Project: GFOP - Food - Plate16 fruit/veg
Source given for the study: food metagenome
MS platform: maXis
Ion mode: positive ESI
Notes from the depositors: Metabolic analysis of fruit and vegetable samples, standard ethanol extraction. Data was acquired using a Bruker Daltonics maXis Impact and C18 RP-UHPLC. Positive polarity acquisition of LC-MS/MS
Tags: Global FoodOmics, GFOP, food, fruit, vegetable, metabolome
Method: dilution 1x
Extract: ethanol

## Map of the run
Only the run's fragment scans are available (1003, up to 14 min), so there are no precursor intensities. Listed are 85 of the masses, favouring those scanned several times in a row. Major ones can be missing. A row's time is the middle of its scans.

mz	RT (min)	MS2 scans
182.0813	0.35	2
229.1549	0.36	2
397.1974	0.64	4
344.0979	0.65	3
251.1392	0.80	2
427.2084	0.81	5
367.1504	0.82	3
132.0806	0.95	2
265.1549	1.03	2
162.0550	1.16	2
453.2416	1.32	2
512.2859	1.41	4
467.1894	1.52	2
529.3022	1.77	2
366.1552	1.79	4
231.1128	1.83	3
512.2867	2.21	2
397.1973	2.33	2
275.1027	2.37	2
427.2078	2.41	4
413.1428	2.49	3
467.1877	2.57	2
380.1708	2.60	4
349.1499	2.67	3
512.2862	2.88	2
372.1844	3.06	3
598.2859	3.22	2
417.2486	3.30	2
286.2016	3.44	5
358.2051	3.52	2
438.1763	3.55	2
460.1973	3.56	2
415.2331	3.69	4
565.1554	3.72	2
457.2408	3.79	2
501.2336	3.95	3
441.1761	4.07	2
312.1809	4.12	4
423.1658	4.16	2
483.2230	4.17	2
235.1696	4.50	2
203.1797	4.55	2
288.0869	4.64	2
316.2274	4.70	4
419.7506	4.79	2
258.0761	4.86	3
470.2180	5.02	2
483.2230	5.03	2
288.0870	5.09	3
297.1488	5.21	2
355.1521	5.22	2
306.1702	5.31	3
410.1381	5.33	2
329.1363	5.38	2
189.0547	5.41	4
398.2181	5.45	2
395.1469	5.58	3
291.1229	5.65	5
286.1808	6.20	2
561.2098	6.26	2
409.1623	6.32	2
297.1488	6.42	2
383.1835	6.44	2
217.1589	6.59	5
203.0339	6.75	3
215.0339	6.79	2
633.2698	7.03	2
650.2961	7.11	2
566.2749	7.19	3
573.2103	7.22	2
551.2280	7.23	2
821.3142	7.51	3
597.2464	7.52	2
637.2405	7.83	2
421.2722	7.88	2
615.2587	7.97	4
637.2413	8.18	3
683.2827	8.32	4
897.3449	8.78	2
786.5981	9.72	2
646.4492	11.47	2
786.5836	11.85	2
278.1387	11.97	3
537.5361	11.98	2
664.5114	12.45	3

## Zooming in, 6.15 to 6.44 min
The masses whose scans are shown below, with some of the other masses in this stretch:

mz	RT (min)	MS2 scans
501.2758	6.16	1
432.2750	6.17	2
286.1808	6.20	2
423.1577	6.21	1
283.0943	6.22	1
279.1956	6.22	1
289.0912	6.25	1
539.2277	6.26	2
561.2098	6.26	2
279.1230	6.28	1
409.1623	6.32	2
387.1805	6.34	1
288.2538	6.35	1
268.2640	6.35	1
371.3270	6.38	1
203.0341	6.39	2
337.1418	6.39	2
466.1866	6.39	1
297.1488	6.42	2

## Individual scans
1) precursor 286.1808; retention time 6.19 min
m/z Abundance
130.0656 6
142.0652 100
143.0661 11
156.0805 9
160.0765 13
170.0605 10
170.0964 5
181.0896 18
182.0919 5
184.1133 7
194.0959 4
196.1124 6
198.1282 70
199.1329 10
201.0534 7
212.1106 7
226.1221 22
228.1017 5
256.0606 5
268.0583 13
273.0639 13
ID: C18H24NO2+; most likely C18H23NO2 as [M+H]+. No structure assigned.
Peak assignments: 130.0656 = C9H8N+; 142.0652 = C10H8N+; 156.0805 = C11H10N+; 160.0765 = C10H10NO+; 170.0605 = C11H8NO+; 170.0964 = C12H12N+; 196.1124 = C14H14N+ (C4H10O2 lost); 198.1282 = C14H16N+ (C4H8O2 lost); 226.1221 = C15H16NO+ (C3H8O lost); 228.1017 = C14H14NO2+ (C4H10 lost)

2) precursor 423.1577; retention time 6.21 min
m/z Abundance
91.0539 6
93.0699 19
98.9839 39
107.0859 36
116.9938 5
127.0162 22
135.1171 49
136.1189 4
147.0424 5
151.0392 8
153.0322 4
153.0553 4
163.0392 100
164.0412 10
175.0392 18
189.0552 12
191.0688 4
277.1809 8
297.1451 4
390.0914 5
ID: Best ion formula, uncertain: C21H28O7P+.
Peak assignments: 91.0539 = C7H7+; 93.0699 = C7H9+; 98.9839 = H4O4P+; 107.0859 = C8H11+; 127.0162 = C2H8O4P+; 135.1171 = C10H15+; 151.0392 = C8H7O3+; 153.0553 = C8H9O3+; 163.0392 = C9H7O3+; 175.0392 = C10H7O3+; 189.0552 = C11H9O3+

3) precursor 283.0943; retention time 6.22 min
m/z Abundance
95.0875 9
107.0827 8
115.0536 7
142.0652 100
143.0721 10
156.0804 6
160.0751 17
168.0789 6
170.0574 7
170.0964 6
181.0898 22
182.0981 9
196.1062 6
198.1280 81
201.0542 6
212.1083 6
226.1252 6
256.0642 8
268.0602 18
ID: Ion formula C15H16NaO4+; adduct and structure open. Another ion of the same compound would help confirm this. Much of the strong signal is not assigned to this ion.

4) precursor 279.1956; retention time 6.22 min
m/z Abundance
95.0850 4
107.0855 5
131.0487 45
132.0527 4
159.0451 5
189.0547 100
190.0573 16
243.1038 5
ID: Best ion formula, uncertain: C17H27O3+. This spectrum alone may not be enough to confirm it. Much of the strong signal is not assigned to this ion.

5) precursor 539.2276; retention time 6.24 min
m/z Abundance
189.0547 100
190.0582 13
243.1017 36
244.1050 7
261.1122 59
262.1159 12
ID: Best ion formula, uncertain: C30H35O9+.
Ranked candidates for C30H34O9 [M+H]+: COc1ccc2ccc(=O)oc2c1CC(OC(Cc1c(OC)ccc2ccc(=O)oc12)C(C)(C)O)C(C)(C)O (in silico), p=11%; COc1ccc2c(c1CC(O)C(C)(C)O)OC1(C=C2)OC(Cc2c(OC)ccc3ccc(=O)oc23)C(C)(C)O1, p=6%; not listed, p=83%
Peak assignments: 189.0547 = C11H9O3+; 243.1017 = C15H15O3+; 261.1122 = C15H17O4+

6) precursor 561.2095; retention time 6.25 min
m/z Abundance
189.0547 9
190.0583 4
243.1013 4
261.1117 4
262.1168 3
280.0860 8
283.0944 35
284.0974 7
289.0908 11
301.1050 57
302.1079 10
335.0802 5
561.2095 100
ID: C30H34NaO9+; most likely C30H34O9 as [M+Na]+. No structure assigned.
Ranked candidates for C30H34O9 [M+Na]+: COc1ccc2c(c1CC(O)C(C)(C)O)OC1(C=C2)OC(Cc2c(OC)ccc3ccc(=O)oc23)C(C)(C)O1, p=22%; COc1ccc2ccc(=O)oc2c1CC(OC(Cc1c(OC)ccc2ccc(=O)oc12)C(C)(C)O)C(C)(C)O (in silico), p=7%; C=C(C(=O)OC1CC(=O)C(C2OC(=O)C(=C)C2CCC(C)=O)=C1C)C(C=C1C(=O)C=CC1(C)O)CCC(C)=O, p=6%; not listed, p=65%
Peak assignments: 189.0547 = C11H9O3+; 243.1013 = C15H15O3+; 261.1117 = C15H17O4+; 280.0860 = C19H13NaO+•; 283.0944 = C15H16NaO4+; 289.0908 = C12H17O8+; 301.1050 = C15H18NaO5+; 561.2095 = C30H34NaO9+ (precursor)

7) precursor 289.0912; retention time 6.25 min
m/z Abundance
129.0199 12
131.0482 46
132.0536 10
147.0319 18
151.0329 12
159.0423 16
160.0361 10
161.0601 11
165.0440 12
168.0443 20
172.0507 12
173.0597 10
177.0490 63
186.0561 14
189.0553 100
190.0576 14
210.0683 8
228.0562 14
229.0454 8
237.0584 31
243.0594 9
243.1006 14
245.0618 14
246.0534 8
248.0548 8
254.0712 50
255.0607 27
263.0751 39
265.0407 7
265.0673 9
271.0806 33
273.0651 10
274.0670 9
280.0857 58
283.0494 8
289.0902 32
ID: Precursor loses H2O to 271.0806.

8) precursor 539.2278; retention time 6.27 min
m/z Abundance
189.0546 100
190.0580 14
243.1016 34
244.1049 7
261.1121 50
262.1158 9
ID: Appears at about the same time as scan 6, and together they fit one molecule, C30H34O9, as [M+Na]+ there and [M+H]+ here. So this ion is probably C30H35O9+.
Ranked candidates for C30H34O9 [M+H]+: COc1ccc2ccc(=O)oc2c1CC(OC(Cc1c(OC)ccc2ccc(=O)oc12)C(C)(C)O)C(C)(C)O (in silico), p=11%; COc1ccc2c(c1CC(O)C(C)(C)O)OC1(C=C2)OC(Cc2c(OC)ccc3ccc(=O)oc23)C(C)(C)O1, p=6%; not listed, p=83%
Peak assignments: 189.0546 = C11H9O3+; 243.1016 = C15H15O3+; 261.1121 = C15H17O4+

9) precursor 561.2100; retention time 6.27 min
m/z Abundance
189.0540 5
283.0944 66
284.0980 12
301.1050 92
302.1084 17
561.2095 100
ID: C30H34NaO9+; most likely C30H34O9 as [M+Na]+. No structure assigned.
Ranked candidates for C30H34O9 [M+Na]+: COc1ccc2c(c1CC(O)C(C)(C)O)OC1(C=C2)OC(Cc2c(OC)ccc3ccc(=O)oc23)C(C)(C)O1, p=22%; COc1ccc2ccc(=O)oc2c1CC(OC(Cc1c(OC)ccc2ccc(=O)oc12)C(C)(C)O)C(C)(C)O (in silico), p=7%; C=C(C(=O)OC1CC(=O)C(C2OC(=O)C(=C)C2CCC(C)=O)=C1C)C(C=C1C(=O)C=CC1(C)O)CCC(C)=O, p=6%; not listed, p=65%
Peak assignments: 189.0540 = C11H9O3+; 283.0944 = C15H16NaO4+; 301.1050 = C15H18NaO5+; 561.2095 = C30H34NaO9+ (precursor)

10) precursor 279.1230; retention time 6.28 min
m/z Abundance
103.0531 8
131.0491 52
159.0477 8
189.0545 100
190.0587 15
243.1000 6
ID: Ion formula C15H19O5+; adduct and structure open. Another ion of the same compound would help confirm this.
Peak assignments: 131.0491 = C9H7O+; 189.0545 = C11H9O3+ (C4H10O2 lost)

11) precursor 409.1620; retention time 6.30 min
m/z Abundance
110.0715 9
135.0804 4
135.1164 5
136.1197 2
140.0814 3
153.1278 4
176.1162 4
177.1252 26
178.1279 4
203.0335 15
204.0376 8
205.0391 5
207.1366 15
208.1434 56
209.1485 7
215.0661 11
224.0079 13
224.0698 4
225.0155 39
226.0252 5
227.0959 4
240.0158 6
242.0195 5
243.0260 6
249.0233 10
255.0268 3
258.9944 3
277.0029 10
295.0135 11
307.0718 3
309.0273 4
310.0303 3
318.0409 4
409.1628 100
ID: Ion formula C22H26NaO6+; adduct and structure open.

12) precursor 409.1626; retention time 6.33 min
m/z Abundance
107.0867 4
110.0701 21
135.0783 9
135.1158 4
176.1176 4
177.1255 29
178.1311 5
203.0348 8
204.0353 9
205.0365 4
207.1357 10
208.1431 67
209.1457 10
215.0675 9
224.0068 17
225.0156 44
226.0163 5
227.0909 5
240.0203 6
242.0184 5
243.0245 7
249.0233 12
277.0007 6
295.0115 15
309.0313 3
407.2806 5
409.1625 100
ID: Ion formula C22H26NaO6+; adduct and structure open.

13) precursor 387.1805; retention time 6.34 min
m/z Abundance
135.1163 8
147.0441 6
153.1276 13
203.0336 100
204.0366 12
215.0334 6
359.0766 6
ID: Tentatively COC(CCC(C)=CCOc1c2ccoc2cc2oc(=O)ccc12)C(C)(C)O or a related isomer (C22H26O6, [M+H]+).
Peak assignments: 135.1163 = C10H15+; 147.0441 = C9H7O2+; 153.1276 = C10H17O+; 203.0336 = C11H7O4+; 215.0334 = C12H7O4+

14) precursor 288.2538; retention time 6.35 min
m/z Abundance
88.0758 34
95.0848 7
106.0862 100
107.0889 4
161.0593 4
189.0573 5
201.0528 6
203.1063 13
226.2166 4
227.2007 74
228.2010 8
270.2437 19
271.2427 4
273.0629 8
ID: Lauryl diethanolamide, CCCCCCCCCCCC(=O)N(CCO)CCO or a close isomer (C16H33NO3, [M+H]+).
Ranked candidates for C16H33NO3 [M+H]+: Lauryl diethanolamide, CCCCCCCCCCCC(=O)N(CCO)CCO, p=15%; not listed, p=85%
Peak assignments: 88.0758 = C4H10NO+; 95.0848 = C7H11+; 106.0862 = C4H12NO2+; 226.2166 = C14H28NO+ (C2H6O2 lost); 227.2007 = C14H27O2+ (C2H7NO lost)

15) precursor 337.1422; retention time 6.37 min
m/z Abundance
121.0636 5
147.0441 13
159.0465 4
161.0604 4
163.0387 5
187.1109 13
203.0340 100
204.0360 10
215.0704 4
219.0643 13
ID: Tentative: Anhydronotoptol (C21H20O4, [M+H]+), C=C(C)C=CCC(C)=CCOc1c2ccoc2cc2oc(=O)ccc12, or a close isomer.
Peak assignments: 147.0441 = C9H7O2+; 163.0387 = C9H7O3+; 187.1109 = C13H15O+; 203.0340 = C11H7O4+; 215.0704 = C13H11O3+

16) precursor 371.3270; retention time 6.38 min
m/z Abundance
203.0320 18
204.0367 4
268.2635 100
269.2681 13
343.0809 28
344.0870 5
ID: Formula candidates: C21H43N2O3+ 0.16.

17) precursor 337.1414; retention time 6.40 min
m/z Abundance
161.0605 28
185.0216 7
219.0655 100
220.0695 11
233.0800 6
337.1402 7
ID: Reads as calcium adduct ion (CaC12H27NO7+).

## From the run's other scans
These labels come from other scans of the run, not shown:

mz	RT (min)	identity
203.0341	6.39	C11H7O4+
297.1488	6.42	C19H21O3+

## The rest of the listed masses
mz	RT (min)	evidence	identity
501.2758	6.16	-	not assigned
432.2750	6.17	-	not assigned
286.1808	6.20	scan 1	probably C18H23NO2 [M+H]+
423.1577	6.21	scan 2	tentatively C21H28O7P+
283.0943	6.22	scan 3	probably C15H16NaO4+ (the spectrum may be mixed)
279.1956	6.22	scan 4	tentatively C17H27O3+ (the spectrum may be mixed)
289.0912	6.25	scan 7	not assigned
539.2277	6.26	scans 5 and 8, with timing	probably [M+H]+ of the molecule that gives 561.2098 (C30H34O9)
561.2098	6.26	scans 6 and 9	probably C30H34O9 [M+Na]+
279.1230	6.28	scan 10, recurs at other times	probably C15H19O5+ (perhaps background, or a peak's tail)
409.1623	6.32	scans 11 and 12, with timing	probably [M+Na]+ of the molecule that gives 387.1805 (C22H26O6)
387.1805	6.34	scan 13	tentatively COC(CCC(C)=CCOc1c2ccoc2cc2oc(=O)ccc12)C(C)(C)O or an isomer, C22H26O6 [M+H]+
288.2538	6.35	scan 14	Lauryl diethanolamide or an isomer, C16H33NO3 [M+H]+, usually a lab contaminant
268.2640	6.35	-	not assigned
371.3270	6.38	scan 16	not assigned
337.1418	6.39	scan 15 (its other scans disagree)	tentatively Anhydronotoptol or an isomer, C21H20O4 [M+H]+
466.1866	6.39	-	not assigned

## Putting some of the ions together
- At 6.26 min, 2 masses probably come from one molecule, C30H34O9: 561.2098 [M+Na]+ and 539.2277 [M+H]+.
- At 6.34 min, 2 masses probably come from one molecule, tentatively COC(CCC(C)=CCOc1c2ccoc2cc2oc(=O)ccc12)C(C)(C)O or an isomer (C22H26O6): 387.1805 [M+H]+ and 409.1623 [M+Na]+.